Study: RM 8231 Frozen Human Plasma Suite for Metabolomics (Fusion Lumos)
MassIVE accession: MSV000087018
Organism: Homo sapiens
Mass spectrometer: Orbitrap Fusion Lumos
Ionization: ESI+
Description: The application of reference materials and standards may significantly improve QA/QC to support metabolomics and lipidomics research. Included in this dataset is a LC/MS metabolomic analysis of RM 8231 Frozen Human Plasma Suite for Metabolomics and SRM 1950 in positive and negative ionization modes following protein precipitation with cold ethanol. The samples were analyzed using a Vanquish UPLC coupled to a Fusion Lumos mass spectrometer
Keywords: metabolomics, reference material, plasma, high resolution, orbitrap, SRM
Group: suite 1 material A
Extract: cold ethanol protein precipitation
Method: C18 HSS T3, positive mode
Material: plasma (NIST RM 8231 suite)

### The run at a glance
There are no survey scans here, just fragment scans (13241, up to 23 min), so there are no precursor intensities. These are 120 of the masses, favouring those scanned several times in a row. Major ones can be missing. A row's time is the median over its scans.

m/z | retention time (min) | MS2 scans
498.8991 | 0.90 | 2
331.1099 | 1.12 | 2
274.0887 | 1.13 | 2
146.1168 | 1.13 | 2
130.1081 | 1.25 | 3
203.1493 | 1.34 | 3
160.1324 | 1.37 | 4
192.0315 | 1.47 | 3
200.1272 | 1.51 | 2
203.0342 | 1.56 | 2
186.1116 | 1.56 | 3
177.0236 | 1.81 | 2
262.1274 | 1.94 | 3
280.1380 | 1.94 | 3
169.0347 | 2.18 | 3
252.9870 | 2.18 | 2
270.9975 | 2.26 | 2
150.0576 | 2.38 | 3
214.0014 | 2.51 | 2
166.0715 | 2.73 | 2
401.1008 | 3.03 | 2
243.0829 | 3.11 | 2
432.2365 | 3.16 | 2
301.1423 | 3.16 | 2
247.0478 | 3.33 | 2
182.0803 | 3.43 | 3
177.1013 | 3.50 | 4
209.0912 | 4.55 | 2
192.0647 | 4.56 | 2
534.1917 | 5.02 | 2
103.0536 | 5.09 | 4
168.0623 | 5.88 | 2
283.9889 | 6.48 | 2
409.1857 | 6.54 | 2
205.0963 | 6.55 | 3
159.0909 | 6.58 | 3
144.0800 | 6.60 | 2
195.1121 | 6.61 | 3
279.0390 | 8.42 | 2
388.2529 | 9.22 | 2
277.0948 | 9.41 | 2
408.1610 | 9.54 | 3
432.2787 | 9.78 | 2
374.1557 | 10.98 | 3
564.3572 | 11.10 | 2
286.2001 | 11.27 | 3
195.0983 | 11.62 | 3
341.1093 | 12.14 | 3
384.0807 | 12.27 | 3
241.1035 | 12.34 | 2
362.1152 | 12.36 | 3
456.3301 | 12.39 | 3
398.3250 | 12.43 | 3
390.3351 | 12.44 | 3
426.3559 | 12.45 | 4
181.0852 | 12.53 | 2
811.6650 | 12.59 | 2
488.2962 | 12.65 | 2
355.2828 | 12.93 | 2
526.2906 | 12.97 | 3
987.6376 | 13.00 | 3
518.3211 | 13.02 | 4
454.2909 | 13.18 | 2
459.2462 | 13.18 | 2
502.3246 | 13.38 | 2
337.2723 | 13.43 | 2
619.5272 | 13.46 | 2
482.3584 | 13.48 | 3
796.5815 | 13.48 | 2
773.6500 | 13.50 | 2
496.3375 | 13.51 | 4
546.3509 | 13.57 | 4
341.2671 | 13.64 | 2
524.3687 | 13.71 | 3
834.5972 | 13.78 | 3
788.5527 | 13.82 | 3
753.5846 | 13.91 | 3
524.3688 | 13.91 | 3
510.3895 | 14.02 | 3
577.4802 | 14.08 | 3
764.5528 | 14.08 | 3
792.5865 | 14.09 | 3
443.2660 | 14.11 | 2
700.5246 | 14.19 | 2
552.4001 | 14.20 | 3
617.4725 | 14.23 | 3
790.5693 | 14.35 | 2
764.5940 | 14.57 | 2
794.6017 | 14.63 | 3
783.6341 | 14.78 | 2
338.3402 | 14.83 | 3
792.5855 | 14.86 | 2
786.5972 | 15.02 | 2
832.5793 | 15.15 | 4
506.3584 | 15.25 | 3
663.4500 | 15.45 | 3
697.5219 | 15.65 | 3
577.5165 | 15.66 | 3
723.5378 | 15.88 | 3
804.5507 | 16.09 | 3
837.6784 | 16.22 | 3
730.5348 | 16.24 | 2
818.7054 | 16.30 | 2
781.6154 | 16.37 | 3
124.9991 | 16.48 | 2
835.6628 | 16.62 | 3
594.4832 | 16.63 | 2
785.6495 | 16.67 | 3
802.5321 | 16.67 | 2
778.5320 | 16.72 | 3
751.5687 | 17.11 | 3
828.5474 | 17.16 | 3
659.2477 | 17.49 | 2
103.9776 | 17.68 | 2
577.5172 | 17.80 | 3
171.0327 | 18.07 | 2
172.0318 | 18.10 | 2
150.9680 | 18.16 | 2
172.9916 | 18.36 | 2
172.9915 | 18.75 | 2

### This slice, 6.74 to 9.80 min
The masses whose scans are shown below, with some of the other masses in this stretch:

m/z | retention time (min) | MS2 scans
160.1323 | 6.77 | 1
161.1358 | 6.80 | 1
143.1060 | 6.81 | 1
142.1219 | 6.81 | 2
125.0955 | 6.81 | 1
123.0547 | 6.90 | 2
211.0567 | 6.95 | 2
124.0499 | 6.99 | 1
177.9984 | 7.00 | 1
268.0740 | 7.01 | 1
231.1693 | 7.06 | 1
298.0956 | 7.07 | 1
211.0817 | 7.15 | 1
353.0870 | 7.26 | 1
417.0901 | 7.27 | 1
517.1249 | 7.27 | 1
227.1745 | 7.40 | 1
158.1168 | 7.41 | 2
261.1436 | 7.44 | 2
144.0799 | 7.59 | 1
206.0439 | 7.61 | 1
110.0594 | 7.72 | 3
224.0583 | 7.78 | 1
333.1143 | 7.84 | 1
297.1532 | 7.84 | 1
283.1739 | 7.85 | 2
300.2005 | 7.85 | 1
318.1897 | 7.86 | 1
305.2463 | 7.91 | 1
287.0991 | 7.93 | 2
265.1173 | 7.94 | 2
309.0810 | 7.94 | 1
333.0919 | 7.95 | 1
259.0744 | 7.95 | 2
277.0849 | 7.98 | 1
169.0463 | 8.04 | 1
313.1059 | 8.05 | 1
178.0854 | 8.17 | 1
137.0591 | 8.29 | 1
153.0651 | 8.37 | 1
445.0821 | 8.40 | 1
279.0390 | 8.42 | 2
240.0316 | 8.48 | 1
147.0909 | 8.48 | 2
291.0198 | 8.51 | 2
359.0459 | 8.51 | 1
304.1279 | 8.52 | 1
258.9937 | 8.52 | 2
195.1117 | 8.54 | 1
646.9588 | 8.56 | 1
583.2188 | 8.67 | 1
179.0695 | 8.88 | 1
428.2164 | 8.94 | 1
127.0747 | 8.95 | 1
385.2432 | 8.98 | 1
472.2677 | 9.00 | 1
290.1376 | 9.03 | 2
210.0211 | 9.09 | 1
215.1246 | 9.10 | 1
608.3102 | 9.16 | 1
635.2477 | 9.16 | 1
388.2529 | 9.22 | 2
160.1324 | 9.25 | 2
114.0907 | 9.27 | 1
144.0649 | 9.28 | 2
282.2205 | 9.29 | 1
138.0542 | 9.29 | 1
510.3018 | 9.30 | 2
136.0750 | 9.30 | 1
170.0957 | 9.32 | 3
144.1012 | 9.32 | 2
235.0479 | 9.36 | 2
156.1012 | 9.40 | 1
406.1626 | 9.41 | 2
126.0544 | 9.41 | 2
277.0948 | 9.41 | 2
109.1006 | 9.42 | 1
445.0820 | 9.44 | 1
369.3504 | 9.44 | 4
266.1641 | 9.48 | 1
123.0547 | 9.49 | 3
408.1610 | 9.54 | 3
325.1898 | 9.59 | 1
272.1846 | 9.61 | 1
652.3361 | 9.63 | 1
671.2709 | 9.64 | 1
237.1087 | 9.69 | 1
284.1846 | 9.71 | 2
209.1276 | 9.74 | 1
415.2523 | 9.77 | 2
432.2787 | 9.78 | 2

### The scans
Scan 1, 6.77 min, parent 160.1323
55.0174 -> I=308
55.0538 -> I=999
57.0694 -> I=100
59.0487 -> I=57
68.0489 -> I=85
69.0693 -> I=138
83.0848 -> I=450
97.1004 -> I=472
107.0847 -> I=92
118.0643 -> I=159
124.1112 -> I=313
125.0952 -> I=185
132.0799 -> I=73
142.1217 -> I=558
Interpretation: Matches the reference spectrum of Pregabalin. Formula C8H17NO2, ion [M+H]+, structure CC(C)CC(CN)CC(=O)O. (Carboxylic acids and derivatives).
Fragment ions: 55.0174 C3H3O+; 55.0538 C4H7+; 57.0694 C4H9+ from *CC(C)C; 59.0487 C3H7O+; 68.0489 C4H6N+; 69.0693 C5H9+ (loss of C3H9NO2); 83.0848 C6H11+ (loss of C2H7NO2); 97.1004 C7H13+ (loss of CH5NO2); 107.0847 C8H11+ (loss of 2 H2O + NH3); 124.1112 C8H14N+ (loss of 2 H2O); 125.0952 C8H13O+ (loss of H2O + NH3); 142.1217 C8H16NO+ (loss of H2O)

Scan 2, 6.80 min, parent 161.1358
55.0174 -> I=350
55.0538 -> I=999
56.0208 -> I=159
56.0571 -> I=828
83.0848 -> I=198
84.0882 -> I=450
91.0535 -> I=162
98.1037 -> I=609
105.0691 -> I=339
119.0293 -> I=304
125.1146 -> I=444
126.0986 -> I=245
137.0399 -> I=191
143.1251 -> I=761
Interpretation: Best ion formula, uncertain: C8H18NO2+. What was isolated is the M+1 isotope of that ion.

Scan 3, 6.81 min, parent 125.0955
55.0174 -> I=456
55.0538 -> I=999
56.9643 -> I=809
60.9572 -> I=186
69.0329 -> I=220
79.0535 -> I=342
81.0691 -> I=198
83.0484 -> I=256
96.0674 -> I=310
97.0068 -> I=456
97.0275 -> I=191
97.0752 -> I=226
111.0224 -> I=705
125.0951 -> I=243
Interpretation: The ion is C8H13O+. Possibly formed in the source.
Fragment ions: 55.0174 C3H3O+ (loss of C5H10); 55.0538 C4H7+ (loss of C4H6O); 69.0329 C4H5O+ (loss of C4H8); 79.0535 C6H7+ (loss of C2H6O); 81.0691 C6H9+ (loss of C2H4O); 83.0484 C5H7O+ (loss of C3H6); 125.0951 C8H13O+ precursor

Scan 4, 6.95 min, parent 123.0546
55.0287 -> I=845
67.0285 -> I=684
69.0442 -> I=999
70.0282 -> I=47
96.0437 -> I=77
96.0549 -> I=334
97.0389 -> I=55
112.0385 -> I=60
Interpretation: The ion is C6H7N2O+.
Fragment ions: 55.0287 C2H3N2+ (loss of C4H4O); 67.0285 C3H3N2+ (loss of C3H4O); 69.0442 C3H5N2+ (loss of C3H2O); 70.0282 C3H4NO+ (loss of C3H3N); 96.0437 C5H6NO+ (loss of HCN); 97.0389 C4H5N2O+ (loss of C2H2)

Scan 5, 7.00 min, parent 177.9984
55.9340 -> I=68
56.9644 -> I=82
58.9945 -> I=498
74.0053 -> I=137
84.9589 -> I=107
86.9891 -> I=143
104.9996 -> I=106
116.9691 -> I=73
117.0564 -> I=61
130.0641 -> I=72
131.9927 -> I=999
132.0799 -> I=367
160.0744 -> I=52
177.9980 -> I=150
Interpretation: Ion C5H8NO2S2+, likely [M+H]+ of C5H7NO2S2; structure open. Class: Carboxylic acids and derivatives.
Possible structures for C5H7NO2S2 [M+H]+ (probability): CSC1=NC(C(=O)O)CS1 (in silico) (0.15); not listed (0.85)
Fragment ions: 58.9945 C2H3S+; 74.0053 C2H4NS+; 86.9891 C3H3OS+ (loss of C2H5NOS); 104.9996 C3H5O2S+ (loss of C2H3NS); 131.9927 C4H6NS2+ (loss of CH2O2); 177.9980 C5H8NO2S2+ precursor

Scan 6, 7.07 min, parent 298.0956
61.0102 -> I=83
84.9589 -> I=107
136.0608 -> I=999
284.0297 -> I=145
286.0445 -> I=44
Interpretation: [M+H]+ of C11H15N5O3S: 5'-methylthioadenosine, CSCC1OC(n2cnc3c(N)ncnc32)C(O)C1O. Class: 5'-deoxyribonucleosides.
Possible structures for C11H15N5O3S [M+H]+ (probability): 5'-methylthioadenosine, CSCC1OC(n2cnc3c(N)ncnc32)C(O)C1O (0.93); not listed (0.07)
Fragment ions: 61.0102 C2H5S+; 136.0608 C5H6N5+ protonated adenine

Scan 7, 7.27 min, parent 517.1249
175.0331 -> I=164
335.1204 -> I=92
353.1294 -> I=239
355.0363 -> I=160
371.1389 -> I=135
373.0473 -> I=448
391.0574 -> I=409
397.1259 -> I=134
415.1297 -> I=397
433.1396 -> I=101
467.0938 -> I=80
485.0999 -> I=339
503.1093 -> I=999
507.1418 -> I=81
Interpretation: Candidate ion formulas, none certain: C24H25N2O9S+ 0.12. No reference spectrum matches.

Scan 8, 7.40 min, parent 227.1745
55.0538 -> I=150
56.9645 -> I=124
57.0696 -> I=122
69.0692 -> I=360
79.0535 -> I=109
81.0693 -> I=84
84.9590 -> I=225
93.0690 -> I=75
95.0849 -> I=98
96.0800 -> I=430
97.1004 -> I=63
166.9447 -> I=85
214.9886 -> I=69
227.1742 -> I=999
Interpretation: The ion is C12H23N2O2+.
Fragment ions: 55.0538 C4H7+; 57.0696 C4H9+; 69.0692 C5H9+; 79.0535 C6H7+; 81.0693 C6H9+; 93.0690 C7H9+; 95.0849 C7H11+; 96.0800 C6H10N+; 97.1004 C7H13+; 227.1742 C12H23N2O2+ precursor

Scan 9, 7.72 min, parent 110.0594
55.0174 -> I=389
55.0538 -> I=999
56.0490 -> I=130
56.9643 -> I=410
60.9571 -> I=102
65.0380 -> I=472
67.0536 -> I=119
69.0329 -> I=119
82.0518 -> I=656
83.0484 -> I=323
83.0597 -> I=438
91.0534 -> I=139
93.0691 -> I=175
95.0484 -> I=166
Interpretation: The ion is C6H8NO+. A better scan would help confirm this.
Possible structures for C6H9NO2 [M+H-H2O]+ (probability): N-Ethylsuccinimide, CCN1C(=O)CCC1=O (0.10); not listed (0.90)
Fragment ions: 55.0174 C3H3O+ (loss of C3H5N); 55.0538 C4H7+ (loss of C2HNO); 56.0490 C3H6N+ (loss of C3H2O); 65.0380 C5H5+ (loss of CH3NO); 67.0536 C5H7+ (loss of HNCO); 69.0329 C4H5O+ (loss of C2H3N); 83.0484 C5H7O+ (loss of HCN)

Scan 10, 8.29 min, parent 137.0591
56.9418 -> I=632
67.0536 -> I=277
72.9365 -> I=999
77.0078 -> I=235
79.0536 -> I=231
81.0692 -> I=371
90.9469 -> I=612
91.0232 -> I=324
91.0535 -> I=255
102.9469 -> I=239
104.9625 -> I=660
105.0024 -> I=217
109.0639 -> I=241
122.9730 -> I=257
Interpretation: Best ion formula, uncertain: C8H9O2+. The call may need more than this one scan. Much of the strong signal is not assigned to this ion.

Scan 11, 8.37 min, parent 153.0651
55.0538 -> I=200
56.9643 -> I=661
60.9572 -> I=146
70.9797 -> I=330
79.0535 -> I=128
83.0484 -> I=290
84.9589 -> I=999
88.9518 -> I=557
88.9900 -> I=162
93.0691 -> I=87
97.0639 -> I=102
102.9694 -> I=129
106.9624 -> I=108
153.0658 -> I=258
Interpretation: Best ion formula, uncertain: C7H9N2O2+. The call may need more than this one scan. Much of the strong signal is not assigned to this ion.

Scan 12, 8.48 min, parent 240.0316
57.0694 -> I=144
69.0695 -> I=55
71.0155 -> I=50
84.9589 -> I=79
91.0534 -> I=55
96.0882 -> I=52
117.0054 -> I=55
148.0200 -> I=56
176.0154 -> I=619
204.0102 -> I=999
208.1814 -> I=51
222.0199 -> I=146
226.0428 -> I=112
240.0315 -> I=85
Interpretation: Ion C10H10NO4S+, likely [M+H]+ of C10H9NO4S; structure open.
Fragment ions: 91.0534 C7H7+; 148.0200 C8H6NS+ (loss of C2H4O4); 176.0154 C9H6NOS+ (loss of CH2O2 + H2O); 204.0102 C10H6NO2S+ (loss of 2 H2O); 222.0199 C10H8NO3S+ (loss of H2O); 240.0315 C10H10NO4S+ precursor

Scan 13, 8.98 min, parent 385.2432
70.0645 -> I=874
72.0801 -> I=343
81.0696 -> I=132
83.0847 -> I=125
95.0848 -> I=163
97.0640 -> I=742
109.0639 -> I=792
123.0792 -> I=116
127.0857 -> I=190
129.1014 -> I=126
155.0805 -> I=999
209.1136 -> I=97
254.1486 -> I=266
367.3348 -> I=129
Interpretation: Ion C18H33N4O5+, likely [M+H]+ of C18H32N4O5; structure open. Class: Polypeptides.
Fragment ions: 70.0645 C4H8N+; 72.0801 C4H10N+; 81.0696 C6H9+; 83.0847 C6H11+; 95.0848 C7H11+; 97.0640 C6H9O+; 109.0639 C7H9O+; 123.0792 C8H11O+; 127.0857 C6H11N2O+; 129.1014 C6H13N2O+; 155.0805 C7H11N2O2+; 254.1486 C12H20N3O3+

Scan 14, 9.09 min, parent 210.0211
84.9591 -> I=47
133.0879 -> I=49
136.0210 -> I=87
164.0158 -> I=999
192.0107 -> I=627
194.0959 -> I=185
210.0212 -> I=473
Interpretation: Ion C9H8NO3S+, likely [M+H]+ of C9H7NO3S; structure open.
Possible structures for C9H7NO3S [M+H]+ (probability): 2-(2-oxo-1,3-benzothiazol-3-yl)acetic acid, O=C(O)Cn1c(=O)sc2ccccc21 (0.25); not listed (0.75)
Fragment ions: 136.0210 C7H6NS+ (loss of C2H2O3); 164.0158 C8H6NOS+ (loss of CH2O2); 192.0107 C9H6NO2S+ (loss of H2O); 210.0212 C9H8NO3S+ precursor

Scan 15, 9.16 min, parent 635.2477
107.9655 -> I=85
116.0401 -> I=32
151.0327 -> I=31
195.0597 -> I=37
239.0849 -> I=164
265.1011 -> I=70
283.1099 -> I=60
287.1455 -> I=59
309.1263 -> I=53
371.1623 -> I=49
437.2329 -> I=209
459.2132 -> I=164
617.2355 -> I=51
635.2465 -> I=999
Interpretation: Level 4: C31H37F3N4O5S | [M+H]+.
Fragment ions: 151.0327 C4H8FN2OS+; 617.2355 C31H36F3N4O4S+ (loss of H2O); 635.2465 C31H38F3N4O5S+ precursor

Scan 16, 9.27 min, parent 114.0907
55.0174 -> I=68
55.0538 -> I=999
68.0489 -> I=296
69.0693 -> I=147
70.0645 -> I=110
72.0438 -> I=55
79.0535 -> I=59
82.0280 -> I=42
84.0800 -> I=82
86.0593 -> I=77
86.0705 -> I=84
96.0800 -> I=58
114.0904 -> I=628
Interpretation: The ion is C6H12NO+.
Fragment ions: 55.0174 C3H3O+ (loss of C3H9N); 55.0538 C4H7+ (loss of C2H5NO); 68.0489 C4H6N+ (loss of C2H6O); 69.0693 C5H9+ (loss of CH3NO); 70.0645 C4H8N+ (loss of C2H4O); 72.0438 C3H6NO+ (loss of C3H6); 79.0535 C6H7+ (loss of H2O + NH3); 84.0800 C5H10N+ (loss of CH2O); 86.0593 C4H8NO+ (loss of C2H4); 96.0800 C6H10N+ (loss of H2O); 114.0904 C6H12NO+ precursor

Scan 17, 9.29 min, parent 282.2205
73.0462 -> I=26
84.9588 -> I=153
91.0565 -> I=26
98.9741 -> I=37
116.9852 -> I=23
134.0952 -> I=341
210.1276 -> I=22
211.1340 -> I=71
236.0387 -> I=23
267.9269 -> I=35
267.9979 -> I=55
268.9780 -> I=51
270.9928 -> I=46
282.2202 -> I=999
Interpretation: The ion is C20H28N+. Class: Benzene and substituted derivatives.
Possible structures for C20H27N [M+H]+ (probability): N-phenyl-4-(2,4,4-trimethylpentan-2-yl)aniline, CC(C)(C)CC(C)(C)c1ccc(Nc2ccccc2)cc1 (0.14); DBDPA, CC(C)(C)c1ccc(Nc2ccc(C(C)(C)C)cc2)cc1 (0.04); not listed (0.82)
Fragment ions: 134.0952 C9H12N+; 211.1340 C15H17N+•; 282.2202 C20H28N+ precursor

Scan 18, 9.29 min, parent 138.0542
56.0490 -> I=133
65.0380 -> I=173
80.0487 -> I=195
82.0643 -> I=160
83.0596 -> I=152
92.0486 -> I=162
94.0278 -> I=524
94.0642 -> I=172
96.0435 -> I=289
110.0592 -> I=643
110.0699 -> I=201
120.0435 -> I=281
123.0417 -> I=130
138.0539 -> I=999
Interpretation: The ion is C7H8NO2+.
Fragment ions: 56.0490 C3H6N+ (loss of C4H2O2); 65.0380 C5H5+ (loss of C2H3NO2); 80.0487 C5H6N+ (loss of C2H2O2); 82.0643 C5H8N+ (loss of C2O2); 92.0486 C6H6N+ (loss of CH2O2); 94.0278 C5H4NO+ (loss of C2H4O); 94.0642 C6H8N+ (loss of CO2); 96.0435 C5H6NO+ (loss of C2H2O); 110.0592 C6H8NO+ (loss of CO); 120.0435 C7H6NO+ (loss of H2O); 138.0539 C7H8NO2+ precursor

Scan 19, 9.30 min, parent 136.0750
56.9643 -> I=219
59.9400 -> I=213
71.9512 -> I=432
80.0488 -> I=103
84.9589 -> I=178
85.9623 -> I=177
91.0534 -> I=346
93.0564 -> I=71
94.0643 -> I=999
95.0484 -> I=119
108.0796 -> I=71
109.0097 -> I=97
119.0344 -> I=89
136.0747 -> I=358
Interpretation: The ion is C8H10NO+.
Fragment ions: 80.0488 C5H6N+ (loss of C3H4O); 91.0534 C7H7+ (loss of CH3NO); 94.0643 C6H8N+ (loss of C2H2O); 95.0484 C6H7O+ (loss of C2H3N); 108.0796 C7H10N+ (loss of CO); 136.0747 C8H10NO+ precursor

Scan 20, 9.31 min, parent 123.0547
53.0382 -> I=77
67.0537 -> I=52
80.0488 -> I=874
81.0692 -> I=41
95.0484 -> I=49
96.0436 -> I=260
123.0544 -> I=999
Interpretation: C6H6N2O, seen as [M+H]+. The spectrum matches Nicotinamide, NC(=O)c1cccnc1 (MSI level 2). Could also be Isonicotinamide (NC(=O)c1ccncc1). Belongs to Organoheterocyclic compounds / Pyridines and derivatives.
Fragment ions: 53.0382 C4H5+ (loss of C2H2N2O); 80.0488 C5H6N+ (loss of HNCO); 96.0436 C5H6NO+ (loss of HCN); 123.0544 C6H7N2O+ precursor

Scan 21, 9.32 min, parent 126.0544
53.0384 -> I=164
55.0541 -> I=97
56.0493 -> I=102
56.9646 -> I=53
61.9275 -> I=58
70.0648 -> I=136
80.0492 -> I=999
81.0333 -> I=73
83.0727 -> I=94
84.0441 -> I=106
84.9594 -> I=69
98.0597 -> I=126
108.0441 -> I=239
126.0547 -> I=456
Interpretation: The ion is C6H8NO2+.
Fragment ions: 53.0384 C4H5+ (loss of C2H3NO2); 55.0541 C4H7+ (loss of C2HNO2); 56.0493 C3H6N+ (loss of C3H2O2); 70.0648 C4H8N+ (loss of C2O2); 80.0492 C5H6N+ (loss of CH2O2); 81.0333 C5H5O+ (loss of CH3NO); 84.0441 C4H6NO+ (loss of C2H2O); 98.0597 C5H8NO+ (loss of CO); 108.0441 C6H6NO+ (loss of H2O); 126.0547 C6H8NO2+ precursor

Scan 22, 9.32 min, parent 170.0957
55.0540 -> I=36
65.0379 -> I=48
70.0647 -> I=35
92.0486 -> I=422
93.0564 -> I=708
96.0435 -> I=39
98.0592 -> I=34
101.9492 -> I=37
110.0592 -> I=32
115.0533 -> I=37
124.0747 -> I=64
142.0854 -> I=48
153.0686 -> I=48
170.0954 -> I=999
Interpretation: The ion is C12H12N+. Class: Benzene and substituted derivatives.
Fragment ions: 55.0540 C4H7+; 65.0379 C5H5+; 70.0647 C4H8N+; 92.0486 C6H6N+ (loss of C6H6); 93.0564 C6H7N+•; 115.0533 C9H7+ (loss of C3H5N); 153.0686 C12H9+ (loss of NH3); 170.0954 C12H12N+ precursor

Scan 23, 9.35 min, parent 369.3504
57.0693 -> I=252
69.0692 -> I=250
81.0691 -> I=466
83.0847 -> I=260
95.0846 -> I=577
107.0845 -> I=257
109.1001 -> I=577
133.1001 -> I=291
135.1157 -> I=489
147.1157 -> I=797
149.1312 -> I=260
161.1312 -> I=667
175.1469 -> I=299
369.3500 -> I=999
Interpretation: The ion is C27H45+. Class: Steroids and steroid derivatives.
Fragment ions: 57.0693 C4H9+; 69.0692 C5H9+; 81.0691 C6H9+; 83.0847 C6H11+; 95.0846 C7H11+; 107.0845 C8H11+; 109.1001 C8H13+; 133.1001 C10H13+; 135.1157 C10H15+; 147.1157 C11H15+; 149.1312 C11H17+; 161.1312 C12H17+; 175.1469 C13H19+; 369.3500 C27H45+ precursor

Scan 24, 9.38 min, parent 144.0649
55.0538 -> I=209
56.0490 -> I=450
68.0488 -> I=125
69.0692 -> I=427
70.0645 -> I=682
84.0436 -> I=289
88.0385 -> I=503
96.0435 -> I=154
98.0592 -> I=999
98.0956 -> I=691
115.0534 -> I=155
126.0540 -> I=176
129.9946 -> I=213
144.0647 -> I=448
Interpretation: The ion is C6H10NO3+.
Fragment ions: 55.0538 C4H7+ (loss of C2H3NO3); 56.0490 C3H6N+ (loss of C3H4O3); 68.0488 C4H6N+ (loss of C2H4O3); 69.0692 C5H9+ (loss of CHNO3); 70.0645 C4H8N+ (loss of C2H2O3); 84.0436 C4H6NO+ (loss of C2H4O2); 88.0385 C3H6NO2+ (loss of C3H4O); 96.0435 C5H6NO+ (loss of CH4O2); 98.0592 C5H8NO+ (loss of CH2O2); 126.0540 C6H8NO2+ (loss of H2O); 144.0647 C6H10NO3+ precursor

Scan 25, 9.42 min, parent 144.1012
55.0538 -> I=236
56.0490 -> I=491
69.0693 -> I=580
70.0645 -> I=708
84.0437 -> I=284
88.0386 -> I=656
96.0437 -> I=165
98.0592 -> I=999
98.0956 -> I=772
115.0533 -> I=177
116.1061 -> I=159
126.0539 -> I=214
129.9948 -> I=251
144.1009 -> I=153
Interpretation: The ion is C7H14NO2+.
Fragment ions: 55.0538 C4H7+ (loss of C3H7NO2); 56.0490 C3H6N+ (loss of C4H8O2); 69.0693 C5H9+ (loss of C2H5NO2); 70.0645 C4H8N+ (loss of C3H6O2); 84.0437 C4H6NO+ (loss of C3H8O); 88.0386 C3H6NO2+ (loss of C4H8); 96.0437 C5H6NO+; 98.0592 C5H8NO+ (loss of C2H6O); 98.0956 C6H12N+ (loss of CH2O2); 116.1061 C6H14NO+ (loss of CO); 144.1009 C7H14NO2+ precursor

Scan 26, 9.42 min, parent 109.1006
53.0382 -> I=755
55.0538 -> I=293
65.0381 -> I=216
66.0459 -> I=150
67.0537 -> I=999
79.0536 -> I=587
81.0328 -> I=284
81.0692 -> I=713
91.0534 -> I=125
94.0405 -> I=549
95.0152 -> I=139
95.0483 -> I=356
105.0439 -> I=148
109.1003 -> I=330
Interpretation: The ion is C8H13+.
Fragment ions: 53.0382 C4H5+ (loss of C4H8); 55.0538 C4H7+ (loss of C4H6); 65.0381 C5H5+ (loss of C3H8); 67.0537 C5H7+ (loss of C3H6); 79.0536 C6H7+ (loss of C2H6); 81.0692 C6H9+ (loss of C2H4); 109.1003 C8H13+ precursor

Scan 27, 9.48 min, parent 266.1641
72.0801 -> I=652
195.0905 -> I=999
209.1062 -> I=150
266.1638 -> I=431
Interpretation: Neutral formula C17H19N3 ([M+H]+); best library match Mirtazapine, SMILES c1cccc2c1C1CN(C)CCN1c1ncccc1C2. No standard was run, so an isomer is possible. Class: Piperazinoazepines.
Fragment ions: 72.0801 C4H10N+; 195.0905 C13H11N2+ (loss of C4H9N); 209.1062 C14H13N2+ (loss of C3H7N); 266.1638 C17H20N3+ precursor

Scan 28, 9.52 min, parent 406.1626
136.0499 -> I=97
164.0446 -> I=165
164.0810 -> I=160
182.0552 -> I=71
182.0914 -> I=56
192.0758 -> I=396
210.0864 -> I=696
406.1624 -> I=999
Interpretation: Ion C19H25ClN5O3+, likely [M+H]+ of C19H24ClN5O3; structure open. Class: Diazinanes.
Possible structures for C19H24ClN5O3 [M+H]+ (probability): O=c1n(CCCN2CCN(c3cccc(Cl)c3)CC2)nc2n1C=CC(O)C2O (0.13); not listed (0.87)
Fragment ions: 136.0499 C6H6N3O+; 164.0446 C7H6N3O2+; 164.0810 C8H10N3O+; 182.0552 C7H8N3O3+; 182.0914 C8H12N3O2+; 192.0758 C9H10N3O2+; 210.0864 C9H12N3O3+; 406.1624 C19H25ClN5O3+ precursor

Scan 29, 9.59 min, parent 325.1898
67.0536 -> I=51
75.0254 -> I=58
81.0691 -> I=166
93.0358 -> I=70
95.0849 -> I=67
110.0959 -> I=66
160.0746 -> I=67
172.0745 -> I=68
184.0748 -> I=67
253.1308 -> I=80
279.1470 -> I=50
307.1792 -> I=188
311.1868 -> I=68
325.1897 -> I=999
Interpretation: The ion is best explained as C20H25N2O2+.
Fragment ions: 67.0536 C5H7+; 81.0691 C6H9+; 95.0849 C7H11+; 110.0959 C7H12N+; 160.0746 C10H10NO+; 172.0745 C11H10NO+; 184.0748 C12H10NO+; 253.1308 C16H17N2O+ (loss of C4H8O); 279.1470 C18H19N2O+ (loss of C2H6O); 307.1792 C20H23N2O+ (loss of H2O); 325.1897 C20H25N2O2+ precursor

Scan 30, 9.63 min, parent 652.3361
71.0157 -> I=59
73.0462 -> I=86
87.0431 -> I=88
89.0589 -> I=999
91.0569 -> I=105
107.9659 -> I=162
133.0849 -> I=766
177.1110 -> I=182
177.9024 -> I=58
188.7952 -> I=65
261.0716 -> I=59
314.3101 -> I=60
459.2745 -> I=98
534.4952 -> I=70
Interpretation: Ion C26H54NO17+, likely [M+NH4]+ of C26H50O17; structure open. Class: Organooxygen compounds.
Possible structures for C26H50O17 [M+NH4]+ (probability): O=C(O)C1OC(OCCOCCOCCOCCOCCOCCOCCOCCOCCOCCO)C(O)C(O)C1O (in silico) (0.15); not listed (0.85)
Fragment ions: 87.0431 C4H7O2+; 89.0589 C4H9O2+; 133.0849 C6H13O3+; 177.1110 C8H17O4+

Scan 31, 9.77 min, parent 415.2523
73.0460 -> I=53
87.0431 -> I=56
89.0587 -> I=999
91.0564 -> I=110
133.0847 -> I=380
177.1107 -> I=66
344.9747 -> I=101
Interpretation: [M+H]+ of C18H38O10: Nonaethylene glycol, OCCOCCOCCOCCOCCOCCOCCOCCOCCO. Class: Organooxygen compounds.
Possible structures for C18H38O10 [M+H]+ (probability): Nonaethylene glycol, OCCOCCOCCOCCOCCOCCOCCOCCOCCO (0.91); not listed (0.09)
Fragment ions: 87.0431 C4H7O2+; 89.0587 C4H9O2+ from *CCOCCO; 133.0847 C6H13O3+ from *CCOCCOCCO; 177.1107 C8H17O4+ from *CCOCCOCCOCCO

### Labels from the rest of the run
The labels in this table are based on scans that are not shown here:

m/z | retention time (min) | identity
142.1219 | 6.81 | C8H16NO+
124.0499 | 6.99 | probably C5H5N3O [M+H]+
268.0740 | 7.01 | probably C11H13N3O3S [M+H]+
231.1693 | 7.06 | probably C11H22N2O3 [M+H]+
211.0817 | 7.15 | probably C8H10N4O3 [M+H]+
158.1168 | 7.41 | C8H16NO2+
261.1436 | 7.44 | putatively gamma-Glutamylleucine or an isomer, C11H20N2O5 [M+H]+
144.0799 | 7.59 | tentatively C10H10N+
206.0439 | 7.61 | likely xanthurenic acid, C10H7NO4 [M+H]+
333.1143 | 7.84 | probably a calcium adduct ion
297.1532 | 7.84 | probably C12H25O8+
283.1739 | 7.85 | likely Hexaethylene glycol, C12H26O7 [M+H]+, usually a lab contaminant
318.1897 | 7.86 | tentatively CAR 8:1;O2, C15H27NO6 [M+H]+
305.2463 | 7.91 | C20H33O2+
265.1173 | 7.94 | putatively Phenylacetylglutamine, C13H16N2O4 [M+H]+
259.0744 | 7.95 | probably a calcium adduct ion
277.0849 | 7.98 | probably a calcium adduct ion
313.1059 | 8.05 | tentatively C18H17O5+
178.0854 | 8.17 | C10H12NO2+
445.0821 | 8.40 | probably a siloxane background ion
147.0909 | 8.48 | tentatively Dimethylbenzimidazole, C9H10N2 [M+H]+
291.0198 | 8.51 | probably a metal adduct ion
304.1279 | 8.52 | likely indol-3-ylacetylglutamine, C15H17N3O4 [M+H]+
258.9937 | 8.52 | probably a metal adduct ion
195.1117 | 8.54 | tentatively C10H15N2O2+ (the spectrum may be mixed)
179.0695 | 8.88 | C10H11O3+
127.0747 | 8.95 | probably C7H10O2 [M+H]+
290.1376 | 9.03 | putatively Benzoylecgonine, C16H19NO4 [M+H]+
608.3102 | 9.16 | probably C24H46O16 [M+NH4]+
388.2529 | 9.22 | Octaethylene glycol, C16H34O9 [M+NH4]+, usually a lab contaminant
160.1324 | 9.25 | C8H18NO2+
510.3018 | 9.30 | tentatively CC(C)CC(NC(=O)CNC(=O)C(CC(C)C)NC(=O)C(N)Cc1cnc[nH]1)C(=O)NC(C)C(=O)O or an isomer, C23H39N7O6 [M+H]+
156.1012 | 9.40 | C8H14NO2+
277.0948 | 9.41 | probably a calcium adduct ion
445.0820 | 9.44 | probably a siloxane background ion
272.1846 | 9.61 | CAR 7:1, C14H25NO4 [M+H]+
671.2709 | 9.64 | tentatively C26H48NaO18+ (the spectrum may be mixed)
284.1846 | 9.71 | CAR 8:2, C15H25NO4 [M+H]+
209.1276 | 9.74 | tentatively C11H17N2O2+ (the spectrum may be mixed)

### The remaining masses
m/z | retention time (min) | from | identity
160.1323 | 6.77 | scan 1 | putatively Pregabalin, C8H17NO2 [M+H]+
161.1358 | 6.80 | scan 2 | perhaps an isotope peak of C8H18NO2+
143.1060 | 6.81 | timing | probably [M+H-NH3]+ of the molecule that gives 160.1323 (putatively Pregabalin)
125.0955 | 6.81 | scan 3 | C8H13O+
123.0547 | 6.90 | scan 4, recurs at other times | C6H7N2O+ (perhaps background, or a peak's tail)
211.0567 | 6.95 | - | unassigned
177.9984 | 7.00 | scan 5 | probably C5H7NO2S2 [M+H]+
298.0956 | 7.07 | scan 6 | 5'-methylthioadenosine, C11H15N5O3S [M+H]+
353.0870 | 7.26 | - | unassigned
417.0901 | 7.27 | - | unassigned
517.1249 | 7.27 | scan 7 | unassigned
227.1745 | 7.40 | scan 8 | C12H23N2O2+
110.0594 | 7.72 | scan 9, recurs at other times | probably C6H8NO+ (perhaps background, or a peak's tail)
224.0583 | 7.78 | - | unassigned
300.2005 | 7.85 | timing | probably [M+NH4]+ of the molecule that gives 283.1739 (likely Hexaethylene glycol), usually a lab contaminant
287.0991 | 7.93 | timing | probably [M+Na]+ of the molecule that gives 265.1173 (putatively Phenylacetylglutamine)
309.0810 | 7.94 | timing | probably [M+2Na-H]+ of the molecule that gives 265.1173 (putatively Phenylacetylglutamine)
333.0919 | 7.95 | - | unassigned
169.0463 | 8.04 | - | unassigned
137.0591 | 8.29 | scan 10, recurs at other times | tentatively C8H9O2+ (the spectrum may be mixed) (perhaps background, or a peak's tail)
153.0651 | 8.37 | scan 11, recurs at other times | tentatively C7H9N2O2+ (the spectrum may be mixed) (perhaps background, or a peak's tail)
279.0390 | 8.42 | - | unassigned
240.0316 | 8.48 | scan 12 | probably C10H9NO4S [M+H]+
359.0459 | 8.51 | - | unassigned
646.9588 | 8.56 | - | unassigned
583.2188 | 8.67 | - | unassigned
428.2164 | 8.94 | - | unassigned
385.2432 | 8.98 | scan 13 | probably C18H32N4O5 [M+H]+
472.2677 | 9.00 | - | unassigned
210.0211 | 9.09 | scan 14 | probably C9H7NO3S [M+H]+
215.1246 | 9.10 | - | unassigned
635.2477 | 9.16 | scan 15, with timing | probably C31H37F3N4O5S [M+H]+, though it may just be [M+2Na-H]+ of the molecule that gives 608.3102 (C24H46O16)
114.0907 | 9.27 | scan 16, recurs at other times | C6H12NO+ (perhaps background, or a peak's tail)
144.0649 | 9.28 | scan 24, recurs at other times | C6H10NO3+ (perhaps background, or a peak's tail)
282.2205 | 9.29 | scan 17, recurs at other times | C20H28N+ (perhaps background, or a peak's tail)
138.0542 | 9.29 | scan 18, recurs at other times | C7H8NO2+ (perhaps background, or a peak's tail)
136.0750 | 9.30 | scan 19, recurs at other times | C8H10NO+ (perhaps background, or a peak's tail)
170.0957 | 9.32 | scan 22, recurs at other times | C12H12N+ (perhaps background, or a peak's tail)
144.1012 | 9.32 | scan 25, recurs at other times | C7H14NO2+ (perhaps background, or a peak's tail)
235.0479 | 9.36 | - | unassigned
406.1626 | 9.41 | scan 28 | probably C19H24ClN5O3 [M+H]+
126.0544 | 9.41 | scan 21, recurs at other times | C6H8NO2+ (perhaps background, or a peak's tail)
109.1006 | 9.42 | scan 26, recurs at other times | C8H13+ (perhaps background, or a peak's tail)
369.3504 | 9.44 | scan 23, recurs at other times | C27H45+ (perhaps background, or a peak's tail)
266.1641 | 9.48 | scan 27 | putatively Mirtazapine, C17H19N3 [M+H]+
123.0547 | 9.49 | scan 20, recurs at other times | putatively Nicotinamide or an isomer, C6H6N2O [M+H]+ (perhaps background, or a peak's tail)
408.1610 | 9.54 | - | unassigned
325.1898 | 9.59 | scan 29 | C20H25N2O2+
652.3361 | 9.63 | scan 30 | probably C26H50O17 [M+NH4]+
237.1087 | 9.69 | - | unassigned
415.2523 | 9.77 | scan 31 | Nonaethylene glycol, C18H38O10 [M+H]+, usually a lab contaminant
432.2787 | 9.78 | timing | probably [M+NH4]+ of the molecule that gives 415.2523 (Nonaethylene glycol), usually a lab contaminant

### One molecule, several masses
- At 6.77 min, 2 masses probably come from one molecule, putatively Pregabalin (C8H17NO2): 160.1323 [M+H]+ and 143.1060 [M+H-NH3]+.
- At 7.85 min, 2 masses probably come from one molecule, likely Hexaethylene glycol (C12H26O7), usually a lab contaminant: 283.1739 [M+H]+ and 300.2005 [M+NH4]+.
- At 7.94 min, 3 masses probably come from one molecule, putatively Phenylacetylglutamine (C13H16N2O4): 265.1173 [M+H]+, 287.0991 [M+Na]+ and 309.0810 [M+2Na-H]+.
- At 9.77 min, 2 masses probably come from one molecule, Nonaethylene glycol (C18H38O10), usually a lab contaminant: 415.2523 [M+H]+ and 432.2787 [M+NH4]+.